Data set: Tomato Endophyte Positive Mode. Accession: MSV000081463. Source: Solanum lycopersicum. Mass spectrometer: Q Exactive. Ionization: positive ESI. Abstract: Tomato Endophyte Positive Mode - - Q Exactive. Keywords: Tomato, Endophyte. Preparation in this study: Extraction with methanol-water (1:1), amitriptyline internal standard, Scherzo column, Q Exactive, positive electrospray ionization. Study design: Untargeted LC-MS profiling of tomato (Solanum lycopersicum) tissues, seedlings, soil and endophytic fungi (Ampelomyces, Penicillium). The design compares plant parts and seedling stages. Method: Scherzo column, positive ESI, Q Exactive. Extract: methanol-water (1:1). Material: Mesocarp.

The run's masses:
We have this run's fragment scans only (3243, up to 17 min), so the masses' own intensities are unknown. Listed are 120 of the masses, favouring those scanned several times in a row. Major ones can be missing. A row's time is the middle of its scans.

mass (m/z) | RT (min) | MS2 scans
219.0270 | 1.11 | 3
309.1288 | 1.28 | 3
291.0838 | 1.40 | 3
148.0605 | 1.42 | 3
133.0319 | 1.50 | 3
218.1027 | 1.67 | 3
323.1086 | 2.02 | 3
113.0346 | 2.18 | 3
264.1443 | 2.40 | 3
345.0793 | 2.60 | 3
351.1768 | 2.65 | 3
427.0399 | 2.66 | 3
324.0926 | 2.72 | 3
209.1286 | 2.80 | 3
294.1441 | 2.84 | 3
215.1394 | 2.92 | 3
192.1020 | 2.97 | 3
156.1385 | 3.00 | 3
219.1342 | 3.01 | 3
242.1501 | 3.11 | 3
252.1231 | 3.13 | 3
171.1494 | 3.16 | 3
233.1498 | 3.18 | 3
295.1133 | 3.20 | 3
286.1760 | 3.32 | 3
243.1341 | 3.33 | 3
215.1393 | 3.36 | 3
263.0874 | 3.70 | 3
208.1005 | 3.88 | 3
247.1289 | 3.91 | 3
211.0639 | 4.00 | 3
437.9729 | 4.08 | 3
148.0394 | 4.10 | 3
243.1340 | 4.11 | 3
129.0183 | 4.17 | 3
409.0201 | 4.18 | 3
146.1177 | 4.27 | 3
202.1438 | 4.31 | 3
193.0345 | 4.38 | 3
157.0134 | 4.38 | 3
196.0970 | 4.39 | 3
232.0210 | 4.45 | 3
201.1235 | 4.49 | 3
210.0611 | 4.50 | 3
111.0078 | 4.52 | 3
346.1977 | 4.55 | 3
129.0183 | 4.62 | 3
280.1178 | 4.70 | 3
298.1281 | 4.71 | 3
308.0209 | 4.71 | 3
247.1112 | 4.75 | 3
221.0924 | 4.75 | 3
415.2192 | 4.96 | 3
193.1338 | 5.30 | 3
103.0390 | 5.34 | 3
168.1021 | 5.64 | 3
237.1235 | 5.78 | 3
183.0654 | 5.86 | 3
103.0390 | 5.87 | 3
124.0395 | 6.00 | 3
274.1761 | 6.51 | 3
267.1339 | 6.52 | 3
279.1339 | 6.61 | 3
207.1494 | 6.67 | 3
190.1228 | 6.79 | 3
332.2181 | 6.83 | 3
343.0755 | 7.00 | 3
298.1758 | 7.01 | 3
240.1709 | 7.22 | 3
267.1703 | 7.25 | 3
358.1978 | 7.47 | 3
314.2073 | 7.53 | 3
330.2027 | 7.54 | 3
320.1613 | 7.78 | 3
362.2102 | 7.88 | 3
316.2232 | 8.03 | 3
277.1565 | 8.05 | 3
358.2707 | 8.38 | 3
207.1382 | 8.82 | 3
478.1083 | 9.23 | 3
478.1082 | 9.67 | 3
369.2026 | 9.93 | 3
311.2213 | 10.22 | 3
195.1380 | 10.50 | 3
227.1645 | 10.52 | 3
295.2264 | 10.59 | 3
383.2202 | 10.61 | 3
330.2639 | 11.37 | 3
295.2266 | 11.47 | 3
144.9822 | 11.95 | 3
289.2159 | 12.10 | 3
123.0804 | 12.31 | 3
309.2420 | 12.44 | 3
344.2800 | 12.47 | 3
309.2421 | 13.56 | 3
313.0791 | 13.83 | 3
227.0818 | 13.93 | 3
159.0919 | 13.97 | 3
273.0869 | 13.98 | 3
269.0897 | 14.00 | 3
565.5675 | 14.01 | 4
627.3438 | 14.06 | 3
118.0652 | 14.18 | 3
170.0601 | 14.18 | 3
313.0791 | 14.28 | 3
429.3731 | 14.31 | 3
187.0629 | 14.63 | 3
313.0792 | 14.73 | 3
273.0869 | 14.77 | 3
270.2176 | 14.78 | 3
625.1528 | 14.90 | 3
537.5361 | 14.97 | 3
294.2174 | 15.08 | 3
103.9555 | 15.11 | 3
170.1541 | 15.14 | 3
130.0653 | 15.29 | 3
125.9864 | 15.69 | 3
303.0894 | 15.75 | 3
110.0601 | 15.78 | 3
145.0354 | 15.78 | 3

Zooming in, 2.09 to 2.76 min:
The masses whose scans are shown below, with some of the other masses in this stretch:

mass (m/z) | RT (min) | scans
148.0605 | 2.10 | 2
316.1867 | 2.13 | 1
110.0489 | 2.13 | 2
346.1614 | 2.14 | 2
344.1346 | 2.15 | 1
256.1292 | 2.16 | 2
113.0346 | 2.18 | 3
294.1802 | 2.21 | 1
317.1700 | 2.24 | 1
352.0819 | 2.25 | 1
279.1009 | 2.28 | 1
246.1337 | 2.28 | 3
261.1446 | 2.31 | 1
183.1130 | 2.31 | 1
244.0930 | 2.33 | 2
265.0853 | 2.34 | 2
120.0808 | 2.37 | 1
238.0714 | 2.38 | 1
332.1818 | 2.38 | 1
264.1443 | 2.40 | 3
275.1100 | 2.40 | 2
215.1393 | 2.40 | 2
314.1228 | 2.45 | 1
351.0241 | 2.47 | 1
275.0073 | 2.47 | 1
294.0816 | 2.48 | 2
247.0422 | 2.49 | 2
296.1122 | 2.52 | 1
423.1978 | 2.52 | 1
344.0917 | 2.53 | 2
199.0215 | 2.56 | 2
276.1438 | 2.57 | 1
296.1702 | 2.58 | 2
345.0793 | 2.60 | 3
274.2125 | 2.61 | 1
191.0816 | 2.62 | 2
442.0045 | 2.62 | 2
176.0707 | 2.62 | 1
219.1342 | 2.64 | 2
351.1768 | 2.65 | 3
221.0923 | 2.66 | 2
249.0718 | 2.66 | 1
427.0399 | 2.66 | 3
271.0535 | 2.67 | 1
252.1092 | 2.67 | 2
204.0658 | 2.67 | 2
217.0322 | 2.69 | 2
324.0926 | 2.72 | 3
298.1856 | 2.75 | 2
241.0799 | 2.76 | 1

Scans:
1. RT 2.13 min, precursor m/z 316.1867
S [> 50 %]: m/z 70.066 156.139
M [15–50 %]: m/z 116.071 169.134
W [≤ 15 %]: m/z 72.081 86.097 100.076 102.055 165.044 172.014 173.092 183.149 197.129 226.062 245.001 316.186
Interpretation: Ion C14H26N3O5+, likely [M+H]+ of C14H25N3O5; structure open. Confidence 0.99.
Fragment ions:
  m/z 70.066 C4H8N+
  m/z 72.081 C4H10N+
  m/z 86.097 C5H12N+
  m/z 100.076 C5H10NO+
  m/z 102.055 C4H8NO2+
  m/z 116.071 C5H10NO2+
  m/z 156.139 C9H18NO+
  m/z 169.134 C9H17N2O+
  m/z 173.092 C7H13N2O3+
  m/z 183.149 C10H19N2O+
  m/z 197.129 C10H17N2O2+
  m/z 316.186 C14H26N3O5+ (precursor)

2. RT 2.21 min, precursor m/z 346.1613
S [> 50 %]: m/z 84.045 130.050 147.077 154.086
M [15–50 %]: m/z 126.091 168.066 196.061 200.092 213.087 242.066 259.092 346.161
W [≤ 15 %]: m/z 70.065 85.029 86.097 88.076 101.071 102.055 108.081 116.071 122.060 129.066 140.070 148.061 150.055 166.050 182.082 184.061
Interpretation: Ion C14H24N3O7+, likely [M+H]+ of C14H23N3O7; structure open. Confidence 0.98. Class: Carboxylic acids and derivatives.
Fragment ions:
  m/z 70.065 C4H8N+
  m/z 84.045 C4H6NO+
  m/z 85.029 C4H5O2+
  m/z 88.076 C4H10NO+
  m/z 101.071 C4H9N2O+
  m/z 102.055 C4H8NO2+
  m/z 108.081 C7H10N+
  m/z 116.071 C5H10NO2+
  m/z 122.060 C7H8NO+
  m/z 126.091 C7H12NO+
  m/z 129.066 C5H9N2O2+
  m/z 130.050 C5H8NO3+
  m/z 147.077 C5H11N2O3+
  m/z 148.061 C5H10NO4+
  m/z 150.055 C8H8NO2+
  m/z 154.086 C8H12NO2+
  m/z 166.050 C8H8NO3+
  m/z 168.066 C8H10NO3+
  m/z 182.082 C9H12NO3+
  m/z 184.061 C8H10NO4+
  m/z 196.061 C9H10NO4+
  m/z 200.092 C9H14NO4+
  m/z 213.087 C9H13N2O4+
  m/z 242.066 C10H12NO6+
  m/z 259.092 C10H15N2O6+
  m/z 346.161 C14H24N3O7+ (precursor)

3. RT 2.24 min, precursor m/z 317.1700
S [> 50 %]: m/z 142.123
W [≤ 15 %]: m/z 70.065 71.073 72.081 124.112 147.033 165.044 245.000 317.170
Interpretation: Small ions: 142.123 C8H16NO+, 124.112 C8H14N+, 70.065 C4H8N+. No formula scored well. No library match.

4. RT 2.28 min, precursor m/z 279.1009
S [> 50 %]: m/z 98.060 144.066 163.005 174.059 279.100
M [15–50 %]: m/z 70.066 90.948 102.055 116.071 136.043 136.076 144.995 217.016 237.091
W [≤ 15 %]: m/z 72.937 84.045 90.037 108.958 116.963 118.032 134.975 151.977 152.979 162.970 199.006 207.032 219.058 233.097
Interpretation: Ion C10H19N2O5S+, likely [M+H]+ of C10H18N2O5S; structure open. Confidence 0.95.
Ranked candidates for C10H18N2O5S [M+H]+:
  CC(=O)NC(CCSCCC(N)C(=O)O)C(=O)O (in silico) 0.17
  other 0.83
Fragment ions:
  m/z 70.066 C4H8N+
  m/z 84.045 C4H6NO+
  m/z 90.037 C3H8NS+
  m/z 98.060 C5H8NO+
  m/z 102.055 C4H8NO2+
  m/z 108.958 CHO4S+
  m/z 116.071 C5H10NO2+
  m/z 116.963 C3HO3S+
  m/z 118.032 C4H8NOS+
  m/z 134.975 C3H3O4S+
  m/z 136.043 C4H10NO2S+
  m/z 136.076 C8H10NO+
  m/z 144.066 C6H10NO3+
  m/z 144.995 C5H5O3S+
  m/z 162.970 C4H3O5S+
  m/z 163.005 C5H7O4S+
  m/z 174.059 C7H12NO2S+
  m/z 207.032 C7H11O5S+
  m/z 233.097 C9H17N2O3S+
  m/z 237.091 C8H17N2O4S+
  m/z 279.100 C10H19N2O5S+ (precursor)

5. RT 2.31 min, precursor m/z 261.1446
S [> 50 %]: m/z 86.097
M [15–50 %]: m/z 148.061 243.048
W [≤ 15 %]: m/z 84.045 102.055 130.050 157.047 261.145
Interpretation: Tentative: Leu-Glu (C11H20N2O5, [M+H]+), CC(C)CC(N)C(=O)NC(CCC(=O)O)C(=O)O, or a close isomer. Alternative with the same formula: Isoleucylglutamate (CCC(C)C(N)C(=O)NC(CCC(=O)O)C(=O)O). Class: Organic acids and derivatives > Carboxylic acids and derivatives.
Fragment ions:
  m/z 84.045 C4H6NO+
  m/z 86.097 C5H12N+
  m/z 102.055 C4H8NO2+
  m/z 130.050 C5H8NO3+
  m/z 148.061 C5H10NO4+
  m/z 261.145 C11H21N2O5+ (precursor)

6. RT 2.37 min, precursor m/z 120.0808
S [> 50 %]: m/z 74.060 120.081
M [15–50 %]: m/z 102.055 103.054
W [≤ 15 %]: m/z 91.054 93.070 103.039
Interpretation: Ion formula C8H10N+; adduct and structure open. This scan alone may not settle the call.

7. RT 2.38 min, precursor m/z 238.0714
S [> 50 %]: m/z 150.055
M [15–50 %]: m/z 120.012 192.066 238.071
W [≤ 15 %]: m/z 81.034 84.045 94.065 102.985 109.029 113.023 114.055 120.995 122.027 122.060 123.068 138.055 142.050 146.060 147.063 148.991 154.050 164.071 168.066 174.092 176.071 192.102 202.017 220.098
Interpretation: Ion C11H12NO5+, likely [M+H]+ of C11H11NO5; structure open. Confidence 0.80.
Fragment ions:
  m/z 81.034 C5H5O+
  m/z 84.045 C4H6NO+
  m/z 94.065 C6H8N+
  m/z 109.029 C6H5O2+
  m/z 113.023 C5H5O3+
  m/z 114.055 C5H8NO2+
  m/z 122.060 C7H8NO+
  m/z 138.055 C7H8NO2+
  m/z 142.050 C6H8NO3+
  m/z 146.060 C9H8NO+
  m/z 150.055 C8H8NO2+
  m/z 154.050 C7H8NO3+
  m/z 164.071 C9H10NO2+
  m/z 168.066 C8H10NO3+
  m/z 192.066 C10H10NO3+
  m/z 238.071 C11H12NO5+ (precursor)

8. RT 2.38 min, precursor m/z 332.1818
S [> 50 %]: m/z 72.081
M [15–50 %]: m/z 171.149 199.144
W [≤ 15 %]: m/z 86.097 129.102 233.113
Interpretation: Ion C14H26N3O6+, likely [M+H]+ of C14H25N3O6; structure open. Confidence 0.99. Class: Polypeptides.
Ranked candidates for C14H25N3O6 [M+H]+:
  Val-Val-Asp, CC(C)C(N)C(=O)NC(C(=O)NC(CC(=O)O)C(=O)O)C(C)C 0.48
  other 0.52
Fragment ions:
  m/z 72.081 C4H10N+
  m/z 86.097 C5H12N+
  m/z 129.102 C6H13N2O+
  m/z 171.149 C9H19N2O+
  m/z 199.144 C10H19N2O2+
  m/z 233.113 C9H17N2O5+

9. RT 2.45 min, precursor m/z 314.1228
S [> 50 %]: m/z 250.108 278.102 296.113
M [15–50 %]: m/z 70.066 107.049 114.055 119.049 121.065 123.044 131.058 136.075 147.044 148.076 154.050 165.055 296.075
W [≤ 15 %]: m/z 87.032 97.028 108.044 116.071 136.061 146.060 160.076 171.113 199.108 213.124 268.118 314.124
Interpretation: Best ion formula, uncertain: C14H20NO7+. Confidence 0.72.
Fragment ions:
  m/z 70.066 C4H8N+
  m/z 97.028 C5H5O2+
  m/z 107.049 C7H7O+
  m/z 108.044 C6H6NO+
  m/z 114.055 C5H8NO2+
  m/z 116.071 C5H10NO2+
  m/z 119.049 C8H7O+
  m/z 121.065 C8H9O+
  m/z 123.044 C7H7O2+
  m/z 136.061 C4H10NO4+
  m/z 136.075 C8H10NO+
  m/z 146.060 C9H8NO+
  m/z 147.044 C9H7O2+
  m/z 148.076 C9H10NO+
  m/z 154.050 C7H8NO3+
  m/z 160.076 C10H10NO+
  m/z 165.055 C9H9O3+
  m/z 250.108 C13H16NO4+
  m/z 268.118 C13H18NO5+
  m/z 278.102 C14H16NO5+
  m/z 296.113 C14H18NO6+
  m/z 314.124 C14H20NO7+ (precursor)

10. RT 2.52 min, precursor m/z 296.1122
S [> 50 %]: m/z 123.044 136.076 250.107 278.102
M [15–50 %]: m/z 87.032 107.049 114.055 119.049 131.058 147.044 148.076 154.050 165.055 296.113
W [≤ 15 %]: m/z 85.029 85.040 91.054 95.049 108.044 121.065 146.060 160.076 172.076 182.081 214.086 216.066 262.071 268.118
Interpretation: Ion formula C14H18NO6+; adduct and structure open. Confidence 0.99.
Fragment ions:
  m/z 85.029 C4H5O2+
  m/z 91.054 C7H7+
  m/z 95.049 C6H7O+
  m/z 107.049 C7H7O+
  m/z 108.044 C6H6NO+
  m/z 114.055 C5H8NO2+
  m/z 119.049 C8H7O+
  m/z 121.065 C8H9O+
  m/z 123.044 C7H7O2+
  m/z 136.076 C8H10NO+
  m/z 146.060 C9H8NO+
  m/z 147.044 C9H7O2+
  m/z 148.076 C9H10NO+
  m/z 154.050 C7H8NO3+
  m/z 160.076 C10H10NO+
  m/z 165.055 C9H9O3+
  m/z 172.076 C11H10NO+
  m/z 182.081 C9H12NO3+
  m/z 214.086 C13H12NO2+
  m/z 216.066 C12H10NO3+
  m/z 250.107 C13H16NO4+
  m/z 262.071 C13H12NO5+
  m/z 268.118 C13H18NO5+
  m/z 278.102 C14H16NO5+
  m/z 296.113 C14H18NO6+ (precursor)

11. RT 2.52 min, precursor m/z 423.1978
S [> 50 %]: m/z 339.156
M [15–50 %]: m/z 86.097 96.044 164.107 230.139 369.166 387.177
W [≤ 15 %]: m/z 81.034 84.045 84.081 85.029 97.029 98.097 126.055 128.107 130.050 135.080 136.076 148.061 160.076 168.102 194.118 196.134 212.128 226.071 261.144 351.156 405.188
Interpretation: Ion C17H31N2O10+, likely [M+H]+ of C17H30N2O10; structure open. Confidence 0.97. Class: Carboxylic acids and derivatives.
Ranked candidates for C17H30N2O10 [M+H]+:
  CC(C)CC(NCC(=O)C(O)C(O)C(O)CO)C(=O)NC(CCC(=O)O)C(=O)O (in silico) 0.14
  N-Fructosyl isoleucylglutamate, CCC(C)C(NCC1(O)OCC(O)C(O)C1O)C(=O)NC(CCC(=O)O)C(=O)O 0.05
  CCC(C)C(NCC(=O)C(O)C(O)C(O)CO)C(=O)NC(CCC(=O)O)C(=O)O (in silico) 0.03
  other 0.78
Fragment ions:
  m/z 81.034 C5H5O+
  m/z 84.045 C4H6NO+
  m/z 84.081 C5H10N+
  m/z 85.029 C4H5O2+
  m/z 86.097 C5H12N+
  m/z 96.044 C5H6NO+
  m/z 97.029 C5H5O2+
  m/z 98.097 C6H12N+
  m/z 128.107 C7H14NO+
  m/z 130.050 C5H8NO3+
  m/z 148.061 C5H10NO4+
  m/z 160.076 C10H10NO+
  m/z 164.107 C10H14NO+
  m/z 194.118 C11H16NO2+
  m/z 196.134 C11H18NO2+
  m/z 212.128 C11H18NO3+
  m/z 226.071 C10H12NO5+
  m/z 230.139 C11H20NO4+
  m/z 261.144 C11H21N2O5+
  m/z 339.156 C16H23N2O6+
  m/z 369.166 C17H25N2O7+
  m/z 387.177 C17H27N2O8+
  m/z 405.188 C17H29N2O9+

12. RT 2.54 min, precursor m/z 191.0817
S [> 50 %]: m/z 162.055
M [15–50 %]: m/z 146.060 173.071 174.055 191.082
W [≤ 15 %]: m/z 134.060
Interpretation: Ion C10H11N2O2+, likely [M+H]+ of C10H10N2O2; structure open. Confidence 0.88.
Fragment ions:
  m/z 134.060 C8H8NO+
  m/z 146.060 C9H8NO+
  m/z 162.055 C9H8NO2+
  m/z 173.071 C10H9N2O+
  m/z 174.055 C10H8NO2+
  m/z 191.082 C10H11N2O2+ (precursor)

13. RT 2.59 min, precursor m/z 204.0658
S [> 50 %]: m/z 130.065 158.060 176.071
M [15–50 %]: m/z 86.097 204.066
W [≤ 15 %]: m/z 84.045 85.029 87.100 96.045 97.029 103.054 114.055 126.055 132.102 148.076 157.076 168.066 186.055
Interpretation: Ion formula C11H10NO3+; adduct and structure open. Confidence 1.00. Class: Quinolines and derivatives.
Fragment ions:
  m/z 84.045 C4H6NO+
  m/z 85.029 C4H5O2+
  m/z 96.045 C5H6NO+
  m/z 97.029 C5H5O2+
  m/z 103.054 C8H7+
  m/z 130.065 C9H8N+
  m/z 158.060 C10H8NO+
  m/z 176.071 C10H10NO2+
  m/z 186.055 C11H8NO2+
  m/z 204.066 C11H10NO3+ (precursor)

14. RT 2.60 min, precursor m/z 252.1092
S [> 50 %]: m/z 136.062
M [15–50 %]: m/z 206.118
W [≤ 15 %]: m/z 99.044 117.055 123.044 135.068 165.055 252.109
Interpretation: Formula C10H13N5O3, ion [M+H]+. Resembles Deoxyadenosine (Nc1ncnc2c1ncn2C1CC(O)C(CO)O1) but not peak for peak; possibly an isomer.
Fragment ions:
  m/z 99.044 C5H7O2+
  m/z 117.055 C5H9O3+
  m/z 136.062 C5H6N5+
  m/z 252.109 C10H14N5O3+ (precursor)

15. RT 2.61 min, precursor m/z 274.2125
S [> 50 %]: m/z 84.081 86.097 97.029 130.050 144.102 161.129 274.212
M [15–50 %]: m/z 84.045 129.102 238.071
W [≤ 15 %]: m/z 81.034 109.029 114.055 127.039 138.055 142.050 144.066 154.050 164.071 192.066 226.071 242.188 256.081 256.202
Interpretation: Ion C13H28N3O3+, likely [M+H]+ of C13H27N3O3; structure open. Confidence 1.00.
Fragment ions:
  m/z 84.045 C4H6NO+
  m/z 84.081 C5H10N+
  m/z 86.097 C5H12N+
  m/z 97.029 C5H5O2+
  m/z 109.029 C6H5O2+
  m/z 114.055 C5H8NO2+
  m/z 127.039 C6H7O3+
  m/z 129.102 C6H13N2O+
  m/z 130.050 C5H8NO3+
  m/z 142.050 C6H8NO3+
  m/z 144.102 C7H14NO2+
  m/z 161.129 C7H17N2O2+
  m/z 256.202 C13H26N3O2+
  m/z 274.212 C13H28N3O3+ (precursor)

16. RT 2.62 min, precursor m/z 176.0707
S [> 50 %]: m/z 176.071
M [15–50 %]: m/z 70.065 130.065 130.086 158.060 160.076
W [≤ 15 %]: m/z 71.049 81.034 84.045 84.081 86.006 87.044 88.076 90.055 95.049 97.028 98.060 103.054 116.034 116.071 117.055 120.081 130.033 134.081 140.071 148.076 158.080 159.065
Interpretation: Ion formula C10H10NO2+; adduct and structure open. Confidence 1.00.
Fragment ions:
  m/z 71.049 C4H7O+
  m/z 81.034 C5H5O+
  m/z 84.045 C4H6NO+
  m/z 87.044 C4H7O2+
  m/z 95.049 C6H7O+
  m/z 97.028 C5H5O2+
  m/z 103.054 C8H7+
  m/z 120.081 C8H10N+
  m/z 130.065 C9H8N+
  m/z 148.076 C9H10NO+
  m/z 158.060 C10H8NO+
  m/z 176.071 C10H10NO2+ (precursor)

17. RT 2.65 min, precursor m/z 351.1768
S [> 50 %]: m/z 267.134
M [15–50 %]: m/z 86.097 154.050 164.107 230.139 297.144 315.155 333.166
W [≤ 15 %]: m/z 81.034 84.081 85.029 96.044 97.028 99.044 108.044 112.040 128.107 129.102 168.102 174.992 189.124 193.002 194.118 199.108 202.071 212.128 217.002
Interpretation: Ion C14H27N2O8+, likely [M+H]+ of C14H26N2O8; structure open. Confidence 0.99. Class: Carboxylic acids and derivatives.
Ranked candidates for C14H26N2O8 [M+H]+:
  CC(C)CC(NCC(=O)C(O)C(O)C(O)CO)C(=O)NCC(=O)O (in silico) 0.10
  CC(C)CC(NC(C=O)C(O)C(O)C(O)CO)C(=O)NCC(=O)O (in silico) 0.03
  other 0.87
Fragment ions:
  m/z 81.034 C5H5O+
  m/z 84.081 C5H10N+
  m/z 85.029 C4H5O2+
  m/z 86.097 C5H12N+
  m/z 96.044 C5H6NO+
  m/z 97.028 C5H5O2+
  m/z 108.044 C6H6NO+
  m/z 128.107 C7H14NO+
  m/z 129.102 C6H13N2O+
  m/z 154.050 C7H8NO3+
  m/z 164.107 C10H14NO+
  m/z 189.124 C8H17N2O3+
  m/z 194.118 C11H16NO2+
  m/z 202.071 C8H12NO5+
  m/z 212.128 C11H18NO3+
  m/z 230.139 C11H20NO4+
  m/z 267.134 C13H19N2O4+
  m/z 297.144 C14H21N2O5+
  m/z 315.155 C14H23N2O6+
  m/z 333.166 C14H25N2O7+

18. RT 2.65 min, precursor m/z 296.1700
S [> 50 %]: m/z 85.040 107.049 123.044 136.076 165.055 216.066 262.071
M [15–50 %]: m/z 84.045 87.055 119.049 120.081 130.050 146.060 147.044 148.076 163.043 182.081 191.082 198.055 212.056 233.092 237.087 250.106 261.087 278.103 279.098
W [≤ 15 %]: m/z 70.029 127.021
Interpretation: Small ions: 120.081 C8H10N+, 87.055 C3H7N2O+, 85.040 C3H5N2O+, 84.045 C4H6NO+, 70.029 C3H4NO+. No formula scored well. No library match.

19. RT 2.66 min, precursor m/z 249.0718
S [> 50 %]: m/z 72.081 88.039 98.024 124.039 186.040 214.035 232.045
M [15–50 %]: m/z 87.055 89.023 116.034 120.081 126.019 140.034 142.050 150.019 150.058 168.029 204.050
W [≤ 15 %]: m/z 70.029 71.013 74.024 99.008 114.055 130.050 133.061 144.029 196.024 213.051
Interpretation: Ion C8H13N2O7+, likely [M+H]+ of C8H12N2O7; structure open. Confidence 0.99. Class: Carboxylic acids and derivatives.
Ranked candidates for C8H12N2O7 [M+H]+:
  NC(=O)CC(NC(=O)C(O)CC(=O)O)C(=O)O (in silico) 0.20
  Aspartyl-Aspartate, NC(CC(=O)O)C(=O)NC(CC(=O)O)C(=O)O 0.06
  other 0.74
Fragment ions:
  m/z 70.029 C3H4NO+
  m/z 71.013 C3H3O2+
  m/z 72.081 C4H10N+
  m/z 74.024 C2H4NO2+
  m/z 87.055 C3H7N2O+
  m/z 88.039 C3H6NO2+
  m/z 89.023 C3H5O3+
  m/z 98.024 C4H4NO2+
  m/z 99.008 C4H3O3+
  m/z 114.055 C5H8NO2+
  m/z 116.034 C4H6NO3+
  m/z 124.039 C6H6NO2+
  m/z 126.019 C5H4NO3+
  m/z 130.050 C5H8NO3+
  m/z 133.061 C4H9N2O3+
  m/z 140.034 C6H6NO3+
  m/z 142.050 C6H8NO3+
  m/z 144.029 C5H6NO4+
  m/z 150.019 C7H4NO3+
  m/z 168.029 C7H6NO4+
  m/z 186.040 C7H8NO5+
  m/z 196.024 C8H6NO5+
  m/z 204.050 C7H10NO6+
  m/z 213.051 C8H9N2O5+
  m/z 214.035 C8H8NO6+
  m/z 232.045 C8H10NO7+

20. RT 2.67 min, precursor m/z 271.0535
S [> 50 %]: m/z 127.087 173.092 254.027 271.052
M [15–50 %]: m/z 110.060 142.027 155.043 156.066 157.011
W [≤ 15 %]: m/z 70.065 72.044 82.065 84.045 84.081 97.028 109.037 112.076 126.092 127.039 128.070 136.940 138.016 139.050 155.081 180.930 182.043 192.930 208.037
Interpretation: Appears at about the same time as scan 19, and together they fit one molecule, C8H12N2O7, as [M+H]+ there and [M+Na]+ here. Without that clue: Precursor loses NH3 to 254.027. Small ions: 139.050 C6H7N2O2+, 84.045 C4H6NO+, 70.065 C4H8N+. No formula scored well. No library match.

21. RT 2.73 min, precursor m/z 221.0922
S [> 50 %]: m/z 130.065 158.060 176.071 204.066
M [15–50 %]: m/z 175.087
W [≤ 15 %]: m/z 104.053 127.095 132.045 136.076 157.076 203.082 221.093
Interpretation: Tentatively Oxindolylalanine, NC(CC1C(=O)Nc2ccccc21)C(=O)O (C11H12N2O3, [M+H]+). Confidence 0.60.
Ranked candidates for C11H12N2O3 [M+H]+:
  Oxindolylalanine, NC(CC1C(=O)Nc2ccccc21)C(=O)O 0.60
  2-amino-3-(5-hydroxy-1H-indol-4-yl)propanoic acid, NC(Cc1c(O)ccc2[nH]ccc12)C(=O)O 0.04
  3-(4-oxo-2,3-dihydro-1H-quinazolin-2-yl)propanoic acid, O=C(O)CCC1NC(=O)c2ccccc2N1 0.03
  other 0.33
Fragment ions:
  m/z 130.065 C9H8N+
  m/z 132.045 C8H6NO+
  m/z 157.076 C10H9N2+
  m/z 158.060 C10H8NO+
  m/z 175.087 C10H11N2O+
  m/z 176.071 C10H10NO2+
  m/z 203.082 C11H11N2O2+
  m/z 204.066 C11H10NO3+
  m/z 221.093 C11H13N2O3+ (precursor)

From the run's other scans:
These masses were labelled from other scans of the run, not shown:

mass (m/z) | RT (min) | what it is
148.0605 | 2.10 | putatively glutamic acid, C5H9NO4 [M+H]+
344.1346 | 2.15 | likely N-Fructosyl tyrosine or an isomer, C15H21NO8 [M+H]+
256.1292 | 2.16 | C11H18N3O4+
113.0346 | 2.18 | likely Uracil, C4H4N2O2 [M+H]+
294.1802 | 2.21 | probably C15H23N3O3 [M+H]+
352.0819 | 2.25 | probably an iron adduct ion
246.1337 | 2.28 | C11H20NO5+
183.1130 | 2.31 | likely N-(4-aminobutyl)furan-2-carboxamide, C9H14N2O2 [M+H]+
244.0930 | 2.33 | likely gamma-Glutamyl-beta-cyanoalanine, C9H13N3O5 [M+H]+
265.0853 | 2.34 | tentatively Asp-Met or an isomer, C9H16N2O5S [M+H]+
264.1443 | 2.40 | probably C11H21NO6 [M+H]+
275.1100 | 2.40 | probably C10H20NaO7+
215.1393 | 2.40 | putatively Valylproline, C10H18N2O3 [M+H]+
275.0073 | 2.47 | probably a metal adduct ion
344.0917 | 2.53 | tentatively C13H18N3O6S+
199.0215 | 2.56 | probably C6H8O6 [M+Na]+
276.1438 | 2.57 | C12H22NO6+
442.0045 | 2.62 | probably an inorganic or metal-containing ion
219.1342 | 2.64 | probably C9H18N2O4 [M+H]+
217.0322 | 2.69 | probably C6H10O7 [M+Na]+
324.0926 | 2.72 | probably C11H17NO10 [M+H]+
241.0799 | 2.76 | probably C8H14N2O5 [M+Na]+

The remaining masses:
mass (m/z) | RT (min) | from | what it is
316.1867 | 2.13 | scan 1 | probably C14H25N3O5 [M+H]+
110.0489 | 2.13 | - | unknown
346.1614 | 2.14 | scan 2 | probably C14H23N3O7 [M+H]+
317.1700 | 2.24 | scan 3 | unknown
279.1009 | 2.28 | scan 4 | probably C10H18N2O5S [M+H]+
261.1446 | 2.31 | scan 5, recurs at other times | tentatively Leu-Glu or an isomer, C11H20N2O5 [M+H]+ (perhaps background, or a peak's tail)
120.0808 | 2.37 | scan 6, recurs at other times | probably C8H10N+ (perhaps background, or a peak's tail)
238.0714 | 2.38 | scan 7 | probably C11H11NO5 [M+H]+
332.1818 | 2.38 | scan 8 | probably C14H25N3O6 [M+H]+
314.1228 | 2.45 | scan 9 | tentatively C14H20NO7+
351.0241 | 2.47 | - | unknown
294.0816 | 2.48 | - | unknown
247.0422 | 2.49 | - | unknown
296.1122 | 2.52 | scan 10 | C14H18NO6+
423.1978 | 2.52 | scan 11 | probably C17H30N2O10 [M+H]+
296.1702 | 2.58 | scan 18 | unknown
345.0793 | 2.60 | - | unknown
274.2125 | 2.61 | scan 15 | probably C13H27N3O3 [M+H]+
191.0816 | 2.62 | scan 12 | probably C10H10N2O2 [M+H]+
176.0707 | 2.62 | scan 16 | C10H10NO2+
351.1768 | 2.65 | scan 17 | probably C14H26N2O8 [M+H]+
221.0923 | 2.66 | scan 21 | tentatively Oxindolylalanine, C11H12N2O3 [M+H]+
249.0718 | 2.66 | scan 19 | probably C8H12N2O7 [M+H]+
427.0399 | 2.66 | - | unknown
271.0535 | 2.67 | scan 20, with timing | probably [M+Na]+ of the molecule that gives 249.0718 (C8H12N2O7)
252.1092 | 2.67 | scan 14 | tentatively Deoxyadenosine or an isomer, C10H13N5O3 [M+H]+
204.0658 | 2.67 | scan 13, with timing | probably [M+H-NH3]+ of the molecule that gives 221.0923 (tentatively Oxindolylalanine)
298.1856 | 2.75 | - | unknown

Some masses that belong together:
- At 2.66 min, 2 masses probably come from one molecule, tentatively Oxindolylalanine (C11H12N2O3): 221.0923 [M+H]+ and 204.0658 [M+H-NH3]+.
- At 2.66 min, 2 masses probably come from one molecule, C8H12N2O7: 249.0718 [M+H]+ and 271.0535 [M+Na]+.